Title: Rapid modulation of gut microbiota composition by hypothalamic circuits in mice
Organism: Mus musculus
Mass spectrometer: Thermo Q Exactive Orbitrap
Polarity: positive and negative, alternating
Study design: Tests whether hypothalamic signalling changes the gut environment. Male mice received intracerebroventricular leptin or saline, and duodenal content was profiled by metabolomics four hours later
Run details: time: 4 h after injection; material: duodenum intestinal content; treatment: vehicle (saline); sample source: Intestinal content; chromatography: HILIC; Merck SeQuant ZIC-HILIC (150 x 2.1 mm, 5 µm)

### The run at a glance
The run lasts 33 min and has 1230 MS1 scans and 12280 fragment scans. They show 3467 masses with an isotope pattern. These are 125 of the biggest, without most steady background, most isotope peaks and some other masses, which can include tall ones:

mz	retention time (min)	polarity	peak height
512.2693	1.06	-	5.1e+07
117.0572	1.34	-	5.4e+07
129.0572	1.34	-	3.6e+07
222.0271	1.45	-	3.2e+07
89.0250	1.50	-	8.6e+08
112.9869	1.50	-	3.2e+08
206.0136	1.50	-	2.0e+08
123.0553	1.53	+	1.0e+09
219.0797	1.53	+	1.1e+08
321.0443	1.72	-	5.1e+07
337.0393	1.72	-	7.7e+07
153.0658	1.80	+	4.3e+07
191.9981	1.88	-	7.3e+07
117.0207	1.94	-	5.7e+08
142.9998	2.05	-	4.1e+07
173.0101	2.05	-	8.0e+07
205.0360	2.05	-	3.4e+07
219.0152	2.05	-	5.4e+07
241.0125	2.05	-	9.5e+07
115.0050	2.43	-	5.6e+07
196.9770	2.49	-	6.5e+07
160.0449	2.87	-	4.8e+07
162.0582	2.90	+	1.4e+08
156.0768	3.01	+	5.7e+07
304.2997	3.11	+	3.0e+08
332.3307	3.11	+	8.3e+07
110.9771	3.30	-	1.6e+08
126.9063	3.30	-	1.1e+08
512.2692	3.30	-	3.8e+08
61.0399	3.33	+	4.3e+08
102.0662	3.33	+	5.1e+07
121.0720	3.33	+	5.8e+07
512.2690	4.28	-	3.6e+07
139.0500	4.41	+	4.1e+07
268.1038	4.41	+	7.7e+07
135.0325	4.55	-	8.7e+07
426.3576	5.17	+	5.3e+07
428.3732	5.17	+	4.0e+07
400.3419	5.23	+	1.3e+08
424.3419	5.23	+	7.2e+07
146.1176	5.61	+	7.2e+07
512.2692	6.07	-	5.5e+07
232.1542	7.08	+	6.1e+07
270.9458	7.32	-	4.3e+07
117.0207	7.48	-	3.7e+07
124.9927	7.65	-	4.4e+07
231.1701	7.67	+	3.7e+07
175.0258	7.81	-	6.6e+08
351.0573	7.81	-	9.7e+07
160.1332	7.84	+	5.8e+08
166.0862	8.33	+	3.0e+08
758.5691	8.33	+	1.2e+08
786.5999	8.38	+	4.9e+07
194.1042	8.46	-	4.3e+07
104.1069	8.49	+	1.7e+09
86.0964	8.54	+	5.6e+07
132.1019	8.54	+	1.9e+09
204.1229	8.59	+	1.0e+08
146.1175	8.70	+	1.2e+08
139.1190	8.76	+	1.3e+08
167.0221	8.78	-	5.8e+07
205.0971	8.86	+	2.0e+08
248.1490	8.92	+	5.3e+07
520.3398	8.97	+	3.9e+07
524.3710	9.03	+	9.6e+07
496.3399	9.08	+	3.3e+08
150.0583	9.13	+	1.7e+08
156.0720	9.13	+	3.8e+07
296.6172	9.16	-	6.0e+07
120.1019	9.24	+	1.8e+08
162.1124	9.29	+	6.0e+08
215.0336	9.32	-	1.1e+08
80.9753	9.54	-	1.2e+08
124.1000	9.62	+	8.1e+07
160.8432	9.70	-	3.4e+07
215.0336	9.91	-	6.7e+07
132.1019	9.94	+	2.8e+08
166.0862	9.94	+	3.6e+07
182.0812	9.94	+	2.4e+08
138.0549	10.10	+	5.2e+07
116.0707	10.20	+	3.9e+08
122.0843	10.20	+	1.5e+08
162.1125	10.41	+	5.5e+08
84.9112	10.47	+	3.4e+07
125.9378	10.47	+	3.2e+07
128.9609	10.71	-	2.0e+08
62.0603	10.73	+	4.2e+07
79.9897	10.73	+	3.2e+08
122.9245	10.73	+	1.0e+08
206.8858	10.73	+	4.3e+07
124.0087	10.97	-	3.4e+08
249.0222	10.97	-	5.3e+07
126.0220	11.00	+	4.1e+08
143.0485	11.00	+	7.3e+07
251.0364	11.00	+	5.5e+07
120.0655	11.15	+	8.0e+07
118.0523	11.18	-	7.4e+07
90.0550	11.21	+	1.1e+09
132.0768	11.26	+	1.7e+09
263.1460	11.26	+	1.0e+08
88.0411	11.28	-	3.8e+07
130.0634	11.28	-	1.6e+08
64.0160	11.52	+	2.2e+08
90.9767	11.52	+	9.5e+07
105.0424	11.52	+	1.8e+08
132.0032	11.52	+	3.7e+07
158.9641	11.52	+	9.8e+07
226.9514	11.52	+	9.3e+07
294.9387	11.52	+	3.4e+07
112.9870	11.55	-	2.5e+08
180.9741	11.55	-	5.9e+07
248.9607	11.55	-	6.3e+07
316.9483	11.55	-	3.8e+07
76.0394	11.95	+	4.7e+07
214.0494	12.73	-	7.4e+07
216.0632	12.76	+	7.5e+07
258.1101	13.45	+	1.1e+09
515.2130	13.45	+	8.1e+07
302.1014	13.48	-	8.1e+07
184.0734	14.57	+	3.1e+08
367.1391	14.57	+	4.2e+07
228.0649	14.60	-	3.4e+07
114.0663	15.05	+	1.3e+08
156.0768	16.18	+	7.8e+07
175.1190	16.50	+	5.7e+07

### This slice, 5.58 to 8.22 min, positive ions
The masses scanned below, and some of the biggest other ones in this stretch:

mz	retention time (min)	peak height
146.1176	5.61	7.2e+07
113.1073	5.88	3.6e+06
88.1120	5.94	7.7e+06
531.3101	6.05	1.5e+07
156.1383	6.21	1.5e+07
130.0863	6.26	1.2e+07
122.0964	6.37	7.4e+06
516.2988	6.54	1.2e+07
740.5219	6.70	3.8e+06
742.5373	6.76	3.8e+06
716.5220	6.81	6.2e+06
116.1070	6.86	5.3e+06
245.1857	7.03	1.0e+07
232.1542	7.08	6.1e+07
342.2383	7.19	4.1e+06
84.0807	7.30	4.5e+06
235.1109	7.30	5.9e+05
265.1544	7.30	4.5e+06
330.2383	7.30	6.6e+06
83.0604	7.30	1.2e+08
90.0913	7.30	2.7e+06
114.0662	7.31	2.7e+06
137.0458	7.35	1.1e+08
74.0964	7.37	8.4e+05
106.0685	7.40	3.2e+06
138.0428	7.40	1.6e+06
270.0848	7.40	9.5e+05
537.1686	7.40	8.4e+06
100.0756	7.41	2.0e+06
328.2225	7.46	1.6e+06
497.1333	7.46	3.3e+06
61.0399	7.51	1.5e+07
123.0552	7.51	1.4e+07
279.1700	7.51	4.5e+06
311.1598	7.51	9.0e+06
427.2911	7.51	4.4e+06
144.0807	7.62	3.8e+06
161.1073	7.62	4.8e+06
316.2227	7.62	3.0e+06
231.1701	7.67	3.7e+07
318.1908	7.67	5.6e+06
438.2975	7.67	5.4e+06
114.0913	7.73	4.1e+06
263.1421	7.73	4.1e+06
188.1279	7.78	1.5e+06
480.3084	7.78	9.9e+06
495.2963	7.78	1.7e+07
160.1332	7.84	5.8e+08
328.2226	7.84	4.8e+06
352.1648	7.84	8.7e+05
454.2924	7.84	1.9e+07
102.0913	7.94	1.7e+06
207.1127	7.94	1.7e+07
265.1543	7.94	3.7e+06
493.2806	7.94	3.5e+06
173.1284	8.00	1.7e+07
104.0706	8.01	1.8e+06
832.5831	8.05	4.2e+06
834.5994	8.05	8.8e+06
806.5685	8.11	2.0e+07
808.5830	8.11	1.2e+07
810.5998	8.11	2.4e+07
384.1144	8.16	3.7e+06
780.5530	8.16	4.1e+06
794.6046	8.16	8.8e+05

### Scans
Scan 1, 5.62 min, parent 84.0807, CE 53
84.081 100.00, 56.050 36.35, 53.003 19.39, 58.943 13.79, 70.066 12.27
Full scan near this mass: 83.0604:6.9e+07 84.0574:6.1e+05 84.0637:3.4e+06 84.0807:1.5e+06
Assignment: Ion formula C5H10N+; adduct and structure open.
Peak formulas, by exact mass: 84.081 C5H10N+ precursor; 70.066 C4H8N+ loss of CH2; 56.050 C3H6N+ loss of C2H4
Ranked candidates for C5H9N [M+H]+: 5% N-ethylcyclopropen-1-amine, CCNC1=CC1; 3% 5-methyl-5-azabicyclo[2.1.0]pentane, CN1C2CCC21; 3% 4-ethyl-1,2-dihydroazete, CCC1=CCN1; 89% not listed

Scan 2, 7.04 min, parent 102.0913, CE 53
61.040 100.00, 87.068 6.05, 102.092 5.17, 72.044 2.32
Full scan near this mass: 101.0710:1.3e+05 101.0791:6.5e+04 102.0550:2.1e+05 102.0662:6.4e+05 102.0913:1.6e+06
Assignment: Ion formula probably C5H12NO+. Some main peaks are unassigned, so the spectrum may be mixed.

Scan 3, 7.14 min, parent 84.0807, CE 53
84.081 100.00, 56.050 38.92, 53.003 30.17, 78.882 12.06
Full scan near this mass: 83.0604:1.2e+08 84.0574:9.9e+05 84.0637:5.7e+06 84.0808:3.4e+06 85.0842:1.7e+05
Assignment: C5H10N+; most likely C5H9N as [M+H]+. No structure assigned. The spectrum may be mixed.

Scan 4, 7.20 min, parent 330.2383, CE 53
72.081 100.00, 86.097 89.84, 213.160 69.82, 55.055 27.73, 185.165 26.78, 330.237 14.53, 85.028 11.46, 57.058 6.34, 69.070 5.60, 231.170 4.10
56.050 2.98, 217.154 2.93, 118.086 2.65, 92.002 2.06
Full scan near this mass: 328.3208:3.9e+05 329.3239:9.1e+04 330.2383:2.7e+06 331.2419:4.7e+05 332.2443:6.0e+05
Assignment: [M+H]+ of C16H31N3O4; a weak lead is Val-Val-Ile, CCC(C)C(NC(=O)C(NC(=O)C(N)C(C)C)C(C)C)C(=O)O or something close to it. Likely class: Polypeptides.
Peak formulas, by exact mass: 330.237 C16H32N3O4+ precursor; 231.170 C11H23N2O3+ loss of C5H9NO; 213.160 C11H21N2O2+; 185.165 C10H21N2O+; 86.097 C5H12N+; 85.028 C4H5O2+; 72.081 C4H10N+; 69.070 C5H9+; 55.055 C4H7+
Ranked candidates for C16H31N3O4 [M+H]+: 21% Val-Val-Ile, CCC(C)C(NC(=O)C(NC(=O)C(N)C(C)C)C(C)C)C(=O)O; 13% Val-Ile-Val, CCC(C)C(NC(=O)C(N)C(C)C)C(=O)NC(C(=O)O)C(C)C; 66% not listed

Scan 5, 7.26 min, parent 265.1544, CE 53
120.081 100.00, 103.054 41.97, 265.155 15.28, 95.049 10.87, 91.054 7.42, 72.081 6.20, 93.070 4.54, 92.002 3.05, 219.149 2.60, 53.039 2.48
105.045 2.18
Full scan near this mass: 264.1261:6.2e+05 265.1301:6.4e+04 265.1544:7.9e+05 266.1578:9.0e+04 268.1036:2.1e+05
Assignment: Likely Phenylalanylvaline, CC(C)C(NC(=O)C(N)Cc1ccccc1)C(=O)O or a close isomer (C14H20N2O3, [M+H]+). Likely class: Carboxylic acids and derivatives.
Peak formulas, by exact mass: 265.155 C14H21N2O3+ precursor; 120.081 C8H10N+; 103.054 C8H7+; 95.049 C6H7O+; 93.070 C7H9+; 91.054 C7H7+; 72.081 C4H10N+

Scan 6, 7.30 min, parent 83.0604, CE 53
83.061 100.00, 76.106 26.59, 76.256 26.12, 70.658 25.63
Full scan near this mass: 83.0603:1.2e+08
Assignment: Ion formula C4H7N2+; adduct and structure open. A better scan would help confirm this.

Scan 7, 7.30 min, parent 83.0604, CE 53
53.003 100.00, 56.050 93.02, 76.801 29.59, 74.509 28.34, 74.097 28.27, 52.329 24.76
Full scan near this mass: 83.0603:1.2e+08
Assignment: C4H7N2+; most likely C4H6N2 as [M+H]+. No structure assigned. Some main peaks are unassigned, so the spectrum may be mixed.

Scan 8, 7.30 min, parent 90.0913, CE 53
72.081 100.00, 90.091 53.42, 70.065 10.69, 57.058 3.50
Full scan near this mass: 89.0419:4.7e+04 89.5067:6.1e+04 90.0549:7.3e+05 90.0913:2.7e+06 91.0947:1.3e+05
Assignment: Likely Dimethylethanolamine, CN(C)CCO (C4H11NO, [M+H]+). Likely class: Organonitrogen compounds.
Peak formulas, by exact mass: 90.091 C4H12NO+ precursor; 72.081 C4H10N+ loss of H2O
Ranked candidates for C4H11NO [M+H]+: 77% Dimethylethanolamine, CN(C)CCO; 23% not listed

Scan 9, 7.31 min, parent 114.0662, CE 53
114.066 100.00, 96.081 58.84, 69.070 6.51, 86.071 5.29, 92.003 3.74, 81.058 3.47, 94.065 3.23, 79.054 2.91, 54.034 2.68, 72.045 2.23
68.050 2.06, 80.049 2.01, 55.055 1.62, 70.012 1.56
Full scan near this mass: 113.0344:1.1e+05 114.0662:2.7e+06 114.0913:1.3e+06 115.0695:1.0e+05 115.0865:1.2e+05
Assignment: Ion formula C4H8N3O+; adduct and structure open.

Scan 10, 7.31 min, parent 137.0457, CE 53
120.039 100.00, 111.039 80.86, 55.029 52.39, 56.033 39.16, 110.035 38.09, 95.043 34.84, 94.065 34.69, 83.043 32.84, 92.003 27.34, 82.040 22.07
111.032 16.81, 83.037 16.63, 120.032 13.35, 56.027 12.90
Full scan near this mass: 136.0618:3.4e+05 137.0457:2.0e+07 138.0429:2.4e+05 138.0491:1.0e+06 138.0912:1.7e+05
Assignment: C5H5N4O+; most likely C5H4N4O as [M+H]+. No structure assigned. Some main peaks are unassigned, so the spectrum may be mixed.

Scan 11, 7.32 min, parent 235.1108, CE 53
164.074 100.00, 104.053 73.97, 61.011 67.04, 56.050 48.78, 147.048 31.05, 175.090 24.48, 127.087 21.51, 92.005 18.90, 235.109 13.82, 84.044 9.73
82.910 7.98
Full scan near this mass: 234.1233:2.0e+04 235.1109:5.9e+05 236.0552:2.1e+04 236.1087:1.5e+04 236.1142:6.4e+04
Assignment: C9H19N2O3S+; most likely C9H18N2O3S as [M+H]+. No structure assigned.
Peak formulas, by exact mass: 235.109 C9H19N2O3S+ precursor; 175.090 C7H15N2OS+ loss of C2H4O2; 164.074 C6H14NO2S+ loss of C3H5NO; 147.048 C6H11O2S+ loss of C3H8N2O; 127.087 C6H11N2O+; 104.053 C4H10NS+; 84.044 C4H6NO+; 61.011 C2H5S+; 56.050 C3H6N+
Ranked candidates for C9H18N2O3S [M+H]+: 20% COC(=O)C(CCSC)NC(=O)C(C)N (in silico); 80% not listed

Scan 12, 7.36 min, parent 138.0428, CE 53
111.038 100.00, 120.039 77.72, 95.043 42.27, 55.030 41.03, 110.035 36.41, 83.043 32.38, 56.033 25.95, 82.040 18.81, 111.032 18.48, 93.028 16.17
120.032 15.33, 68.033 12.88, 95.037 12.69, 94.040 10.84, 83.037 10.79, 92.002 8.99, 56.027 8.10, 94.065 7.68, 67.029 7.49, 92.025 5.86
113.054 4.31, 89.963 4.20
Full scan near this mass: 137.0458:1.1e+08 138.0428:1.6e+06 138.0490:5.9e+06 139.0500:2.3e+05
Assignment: Low-mass fragments fit 110.035 C4H4N3O+, 94.040 C4H4N3+, 92.025 C4H2N3+, 82.040 C3H4N3+, 67.029 C3H3N2+, 55.030 C2H3N2+. The spectrum may be mixed.

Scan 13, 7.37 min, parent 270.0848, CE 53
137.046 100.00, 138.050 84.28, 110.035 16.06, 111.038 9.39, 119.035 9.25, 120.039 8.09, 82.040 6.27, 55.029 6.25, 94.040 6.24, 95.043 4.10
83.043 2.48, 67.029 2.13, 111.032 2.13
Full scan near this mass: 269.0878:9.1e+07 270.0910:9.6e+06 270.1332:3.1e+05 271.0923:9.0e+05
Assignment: Ion formula probably C12H13N3NaO3+. This ion alone may not settle the call. The spectrum may be mixed.

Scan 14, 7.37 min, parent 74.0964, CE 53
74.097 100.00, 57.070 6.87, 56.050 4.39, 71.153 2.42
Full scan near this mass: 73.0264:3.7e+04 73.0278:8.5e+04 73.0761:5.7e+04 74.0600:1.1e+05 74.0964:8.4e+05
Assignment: Ion formula C4H12N+; adduct and structure open. Likely class: Organonitrogen compounds.
Peak formulas, by exact mass: 74.097 C4H12N+ precursor; 57.070 C4H9+ loss of NH3

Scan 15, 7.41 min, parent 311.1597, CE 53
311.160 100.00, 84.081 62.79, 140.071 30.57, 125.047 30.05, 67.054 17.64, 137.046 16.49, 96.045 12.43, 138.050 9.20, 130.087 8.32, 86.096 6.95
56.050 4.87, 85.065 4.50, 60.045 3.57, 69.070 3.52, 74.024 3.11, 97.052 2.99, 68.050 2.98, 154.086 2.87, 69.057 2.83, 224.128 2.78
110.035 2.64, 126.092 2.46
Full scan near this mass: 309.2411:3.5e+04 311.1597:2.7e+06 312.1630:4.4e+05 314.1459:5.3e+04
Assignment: C15H23N2O5+; most likely C15H22N2O5 as [M+H]+. No structure assigned. Likely class: Carboxylic acids and derivatives. A better scan would help confirm this.
Peak formulas, by exact mass: 311.160 C15H23N2O5+ precursor; 224.128 C12H18NO3+ loss of C3H5NO2; 154.086 C8H12NO2+; 140.071 C7H10NO2+; 130.087 C6H12NO2+; 125.047 C6H7NO2+•; 96.045 C5H6NO+; 86.096 C5H12N+; 85.065 C5H9O+; 84.081 C5H10N+; 74.024 C2H4NO2+; 69.070 C5H9+; 68.050 C4H6N+; 67.054 C5H7+; 60.045 C2H6NO+; 56.050 C3H6N+

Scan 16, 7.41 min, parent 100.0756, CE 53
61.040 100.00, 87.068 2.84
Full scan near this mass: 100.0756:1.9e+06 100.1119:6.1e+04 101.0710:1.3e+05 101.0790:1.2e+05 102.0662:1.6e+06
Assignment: Ion formula probably C5H10NO+. A better scan would help confirm this. Some main peaks are unassigned, so the spectrum may be mixed.

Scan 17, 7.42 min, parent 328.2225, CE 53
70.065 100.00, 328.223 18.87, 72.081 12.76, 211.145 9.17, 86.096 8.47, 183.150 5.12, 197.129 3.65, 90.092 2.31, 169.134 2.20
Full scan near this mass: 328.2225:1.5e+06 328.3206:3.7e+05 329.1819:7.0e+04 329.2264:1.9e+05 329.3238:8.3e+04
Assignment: C16H30N3O4+; most likely C16H29N3O4 as [M+H]+. No structure assigned.
Peak formulas, by exact mass: 328.223 C16H30N3O4+ precursor; 211.145 C11H19N2O2+; 183.150 C10H19N2O+; 86.096 C5H12N+; 72.081 C4H10N+; 70.065 C4H8N+
Ranked candidates for C16H29N3O4 [M+H]+: 28% Ile-Pro-Val, CCC(C)C(N)C(=O)N1CCCC1C(=O)NC(C(=O)O)C(C)C; 10% Leu-Pro-Val, CC(C)CC(N)C(=O)N1CCCC1C(=O)NC(C(=O)O)C(C)C; 3% CCC(C)C(NC(=O)C1CCCN1C(=O)C(N)C(C)C)C(=O)O; 59% not listed

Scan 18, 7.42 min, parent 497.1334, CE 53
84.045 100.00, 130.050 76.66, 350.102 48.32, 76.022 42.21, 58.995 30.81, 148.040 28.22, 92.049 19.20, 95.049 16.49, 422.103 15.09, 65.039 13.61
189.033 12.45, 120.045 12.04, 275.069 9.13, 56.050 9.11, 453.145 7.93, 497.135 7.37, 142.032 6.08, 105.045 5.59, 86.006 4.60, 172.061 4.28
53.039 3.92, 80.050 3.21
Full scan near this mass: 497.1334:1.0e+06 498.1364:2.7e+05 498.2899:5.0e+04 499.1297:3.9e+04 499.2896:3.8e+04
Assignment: C20H25N4O9S+; most likely C20H24N4O9S as [M+H]+. No structure assigned. Likely class: Carboxylic acids and derivatives.
Peak formulas, by exact mass: 497.135 C20H25N4O9S+ precursor; 453.145 C19H25N4O7S+ loss of CO2; 350.102 C12H20N3O7S+; 275.069 C10H15N2O5S+; 172.061 C7H10NO4+; 148.040 C8H6NO2+; 142.032 C6H8NOS+; 130.050 C5H8NO3+; 120.045 C7H6NO+; 105.045 C6H5N2+; 95.049 C6H7O+; 92.049 C6H6N+; 86.006 C3H4NS+; 84.045 C4H6NO+; 76.022 C2H6NS+; 65.039 C5H5+; 58.995 C2H3S+; 56.050 C3H6N+

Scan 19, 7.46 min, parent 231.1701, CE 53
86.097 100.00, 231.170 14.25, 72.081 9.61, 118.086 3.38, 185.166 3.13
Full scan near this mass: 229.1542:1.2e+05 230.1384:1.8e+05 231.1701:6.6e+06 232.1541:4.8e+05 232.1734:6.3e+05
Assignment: [M+H]+ of C11H22N2O3; a weak lead is H-Ile-Val-OH, CCC(C)C(N)C(=O)NC(C(=O)O)C(C)C or something close to it.
Peak formulas, by exact mass: 231.170 C11H23N2O3+ precursor; 86.097 C5H12N+; 72.081 C4H10N+

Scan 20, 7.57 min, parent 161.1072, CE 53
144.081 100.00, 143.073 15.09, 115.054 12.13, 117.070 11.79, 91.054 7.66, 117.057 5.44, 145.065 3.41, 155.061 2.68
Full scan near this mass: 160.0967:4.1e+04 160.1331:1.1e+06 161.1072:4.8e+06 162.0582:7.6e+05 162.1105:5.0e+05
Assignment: C10H12N2, seen as [M+H]+. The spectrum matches Tryptamine, NCCc1c[nH]c2ccccc12 (MSI level 2). Class: Organoheterocyclic compounds > Indoles and derivatives.
Peak formulas, by exact mass: 144.081 C10H10N+ loss of NH3; 143.073 C10H9N+•; 117.070 C9H9+ loss of CH4N2; 115.054 C9H7+ loss of CH6N2; 91.054 C7H7+ loss of C3H6N2

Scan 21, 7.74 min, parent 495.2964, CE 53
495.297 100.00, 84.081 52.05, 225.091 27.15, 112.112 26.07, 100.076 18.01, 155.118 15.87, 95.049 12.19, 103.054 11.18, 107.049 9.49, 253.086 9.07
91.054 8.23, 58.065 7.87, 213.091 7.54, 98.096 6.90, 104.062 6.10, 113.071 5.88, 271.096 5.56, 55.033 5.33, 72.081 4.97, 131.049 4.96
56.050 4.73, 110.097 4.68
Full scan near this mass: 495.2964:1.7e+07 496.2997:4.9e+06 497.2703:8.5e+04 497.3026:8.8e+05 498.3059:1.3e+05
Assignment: C28H39N4O4+; most likely C28H38N4O4 as [M+H]+. No structure assigned.
Peak formulas, by exact mass: 495.297 C28H39N4O4+ precursor; 271.096 C16H15O4+; 253.086 C16H13O3+; 225.091 C15H13O2+; 213.091 C14H13O2+; 155.118 C8H15N2O+; 131.049 C9H7O+; 113.071 C5H9N2O+; 112.112 C7H14N+; 110.097 C7H12N+; 107.049 C7H7O+; 104.062 C8H8+•; 103.054 C8H7+; 100.076 C5H10NO+; 98.096 C6H12N+; 95.049 C6H7O+; 91.054 C7H7+; 84.081 C5H10N+; 72.081 C4H10N+; 58.065 C3H8N+; 56.050 C3H6N+
Ranked candidates for C28H38N4O4 [M+H]+: 12% O=C1CC2NCCCNCCCCN(CCCN1)C(=O)CCc1ccc(O)c(c1)Oc1ccc2cc1 (in silico); 88% not listed

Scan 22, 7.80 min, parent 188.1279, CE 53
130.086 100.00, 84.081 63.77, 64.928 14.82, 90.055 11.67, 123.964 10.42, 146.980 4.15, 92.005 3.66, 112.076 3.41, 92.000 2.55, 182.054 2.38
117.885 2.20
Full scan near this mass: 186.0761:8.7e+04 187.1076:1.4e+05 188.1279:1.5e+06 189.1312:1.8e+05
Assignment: C9H18NO3+; most likely C9H17NO3 as [M+H]+. No structure assigned.
Peak formulas, by exact mass: 130.086 C6H12NO2+ loss of C3H6O; 90.055 C3H8NO2+ loss of C6H10O; 84.081 C5H10N+
Ranked candidates for C9H17NO3 [M+H]+: 18% CC(=O)CC(C)NC(C)(C)C(=O)O; 7% CC(=O)CC(C)(C)NC(C)C(=O)O (in silico); 75% not listed

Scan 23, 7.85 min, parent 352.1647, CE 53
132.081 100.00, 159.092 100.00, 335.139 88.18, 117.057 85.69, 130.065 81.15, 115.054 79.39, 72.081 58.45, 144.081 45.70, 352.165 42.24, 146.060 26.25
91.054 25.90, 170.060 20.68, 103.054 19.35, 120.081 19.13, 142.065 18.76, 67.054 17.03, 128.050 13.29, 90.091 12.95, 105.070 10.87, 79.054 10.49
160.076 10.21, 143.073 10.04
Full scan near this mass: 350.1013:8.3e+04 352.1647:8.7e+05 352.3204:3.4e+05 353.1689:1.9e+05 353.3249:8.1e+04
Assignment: C20H21N3O3, [M+H]+: Trp-Phe or an isomer (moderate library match). NC(Cc1c[nH]c2ccccc12)C(=O)NC(Cc1ccccc1)C(=O)O. (Organic acids and derivatives > Carboxylic acids and derivatives).
Peak formulas, by exact mass: 352.165 C20H22N3O3+ precursor; 335.139 C20H19N2O3+ loss of NH3; 170.060 C11H8NO+; 160.076 C10H10NO+; 159.092 C10H11N2+; 146.060 C9H8NO+; 144.081 C10H10N+; 142.065 C10H8N+; 132.081 C9H10N+; 130.065 C9H8N+; 120.081 C8H10N+; 117.057 C8H7N+•; 115.054 C9H7+; 103.054 C8H7+

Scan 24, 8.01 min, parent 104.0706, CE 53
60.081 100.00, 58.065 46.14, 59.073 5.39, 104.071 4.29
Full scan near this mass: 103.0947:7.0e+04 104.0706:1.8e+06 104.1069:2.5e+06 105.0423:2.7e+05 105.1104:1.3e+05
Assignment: C4H10NO2+; most likely C4H9NO2 as [M+H]+. No structure assigned. The spectrum may be mixed.
Peak formulas, by exact mass: 104.071 C4H10NO2+ precursor; 60.081 C3H10N+ loss of CO2; 58.065 C3H8N+ loss of CH2O2

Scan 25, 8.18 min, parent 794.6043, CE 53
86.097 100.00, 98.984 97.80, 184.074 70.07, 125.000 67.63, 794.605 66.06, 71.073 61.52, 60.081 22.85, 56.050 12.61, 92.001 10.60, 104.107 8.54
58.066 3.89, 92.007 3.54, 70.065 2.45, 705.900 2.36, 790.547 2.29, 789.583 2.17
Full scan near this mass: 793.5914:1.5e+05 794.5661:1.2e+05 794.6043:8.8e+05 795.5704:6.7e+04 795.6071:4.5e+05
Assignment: [M+H]+ of PC O-38:5, C46H84NO7P (rule-based lipid annotation). Only the total of carbons and double bonds is known.
Peak formulas, by exact mass: 794.605 C46H85NO7P+ precursor; 184.074 C5H15NO4P+; 125.000 C2H6O4P+; 104.107 C5H14NO+; 98.984 H4O4P+; 86.097 C5H12N+; 60.081 C3H10N+; 56.050 C3H6N+

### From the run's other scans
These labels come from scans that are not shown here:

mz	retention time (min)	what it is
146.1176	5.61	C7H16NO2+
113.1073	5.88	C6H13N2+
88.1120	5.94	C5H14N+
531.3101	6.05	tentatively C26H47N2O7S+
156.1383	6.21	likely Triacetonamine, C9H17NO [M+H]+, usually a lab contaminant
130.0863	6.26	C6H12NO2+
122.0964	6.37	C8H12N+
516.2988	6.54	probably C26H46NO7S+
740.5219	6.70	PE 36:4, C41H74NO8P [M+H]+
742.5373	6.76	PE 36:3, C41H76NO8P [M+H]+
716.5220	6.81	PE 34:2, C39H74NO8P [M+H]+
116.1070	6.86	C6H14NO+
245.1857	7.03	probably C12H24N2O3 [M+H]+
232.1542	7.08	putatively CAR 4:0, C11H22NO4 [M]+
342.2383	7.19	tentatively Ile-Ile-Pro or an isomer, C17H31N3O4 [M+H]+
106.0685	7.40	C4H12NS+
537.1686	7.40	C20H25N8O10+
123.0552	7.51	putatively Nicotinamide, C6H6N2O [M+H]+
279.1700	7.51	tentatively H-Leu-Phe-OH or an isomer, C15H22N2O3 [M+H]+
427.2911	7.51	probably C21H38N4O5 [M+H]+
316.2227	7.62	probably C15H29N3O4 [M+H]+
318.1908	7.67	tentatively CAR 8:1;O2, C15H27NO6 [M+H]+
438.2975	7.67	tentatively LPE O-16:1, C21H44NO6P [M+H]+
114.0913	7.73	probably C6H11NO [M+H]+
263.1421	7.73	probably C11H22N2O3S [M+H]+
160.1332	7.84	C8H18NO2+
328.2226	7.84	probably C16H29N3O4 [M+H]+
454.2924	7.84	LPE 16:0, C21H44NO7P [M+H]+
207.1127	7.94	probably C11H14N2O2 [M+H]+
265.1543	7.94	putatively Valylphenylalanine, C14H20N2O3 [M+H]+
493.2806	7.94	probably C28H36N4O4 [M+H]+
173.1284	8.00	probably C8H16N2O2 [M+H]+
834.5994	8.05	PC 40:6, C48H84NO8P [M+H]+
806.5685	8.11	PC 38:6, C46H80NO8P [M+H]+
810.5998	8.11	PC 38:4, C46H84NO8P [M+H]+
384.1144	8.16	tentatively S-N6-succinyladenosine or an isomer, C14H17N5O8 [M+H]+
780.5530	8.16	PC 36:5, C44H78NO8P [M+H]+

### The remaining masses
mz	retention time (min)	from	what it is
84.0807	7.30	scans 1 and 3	probably C5H9N [M+H]+ (the spectrum may be mixed)
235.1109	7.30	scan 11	probably C9H18N2O3S [M+H]+
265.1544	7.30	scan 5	likely Phenylalanylvaline or an isomer, C14H20N2O3 [M+H]+
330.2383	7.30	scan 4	tentatively Val-Val-Ile or an isomer, C16H31N3O4 [M+H]+
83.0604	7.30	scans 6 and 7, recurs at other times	probably C4H6N2 [M+H]+ (the spectrum may be mixed) (perhaps background, or a peak's tail)
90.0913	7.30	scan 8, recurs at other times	likely Dimethylethanolamine, C4H11NO [M+H]+ (perhaps background, or a peak's tail)
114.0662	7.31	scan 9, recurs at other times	probably C4H8N3O+ (perhaps background, or a peak's tail)
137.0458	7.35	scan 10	probably C5H4N4O [M+H]+ (the spectrum may be mixed)
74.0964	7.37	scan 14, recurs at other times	C4H12N+ (perhaps background, or a peak's tail)
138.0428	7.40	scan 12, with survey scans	probably an isotope peak of 137.0458
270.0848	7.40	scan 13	tentatively C12H13N3NaO3+ (the spectrum may be mixed)
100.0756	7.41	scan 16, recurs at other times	tentatively C5H10NO+ (the spectrum may be mixed) (perhaps background, or a peak's tail)
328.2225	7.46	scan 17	probably C16H29N3O4 [M+H]+
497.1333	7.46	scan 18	probably C20H24N4O9S [M+H]+
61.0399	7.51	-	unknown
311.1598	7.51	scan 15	probably C15H22N2O5 [M+H]+
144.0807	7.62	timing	probably [M+H-NH3]+ of the molecule that gives 161.1073 (putatively Tryptamine)
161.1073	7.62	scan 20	putatively Tryptamine, C10H12N2 [M+H]+
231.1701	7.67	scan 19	tentatively H-Ile-Val-OH or an isomer, C11H22N2O3 [M+H]+
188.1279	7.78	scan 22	probably C9H17NO3 [M+H]+
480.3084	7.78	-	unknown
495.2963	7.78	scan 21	probably C28H38N4O4 [M+H]+
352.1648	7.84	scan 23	tentatively Trp-Phe or an isomer, C20H21N3O3 [M+H]+
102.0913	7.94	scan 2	tentatively C5H12NO+ (the spectrum may be mixed)
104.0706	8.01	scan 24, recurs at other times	probably C4H9NO2 [M+H]+ (the spectrum may be mixed) (perhaps background, or a peak's tail)
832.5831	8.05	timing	probably [M+Na]+ of the molecule that gives 810.5998 (PC 38:4)
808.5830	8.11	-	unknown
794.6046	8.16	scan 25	PC O-38:5, C46H84NO7P [M+H]+

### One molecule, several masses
- At 7.62 min, 2 masses probably come from one molecule, putatively Tryptamine (C10H12N2): 161.1073 [M+H]+ and 144.0807 [M+H-NH3]+.
- At 8.11 min, 2 masses probably come from one molecule, PC 38:4 (C46H84NO8P): 810.5998 [M+H]+ and 832.5831 [M+Na]+.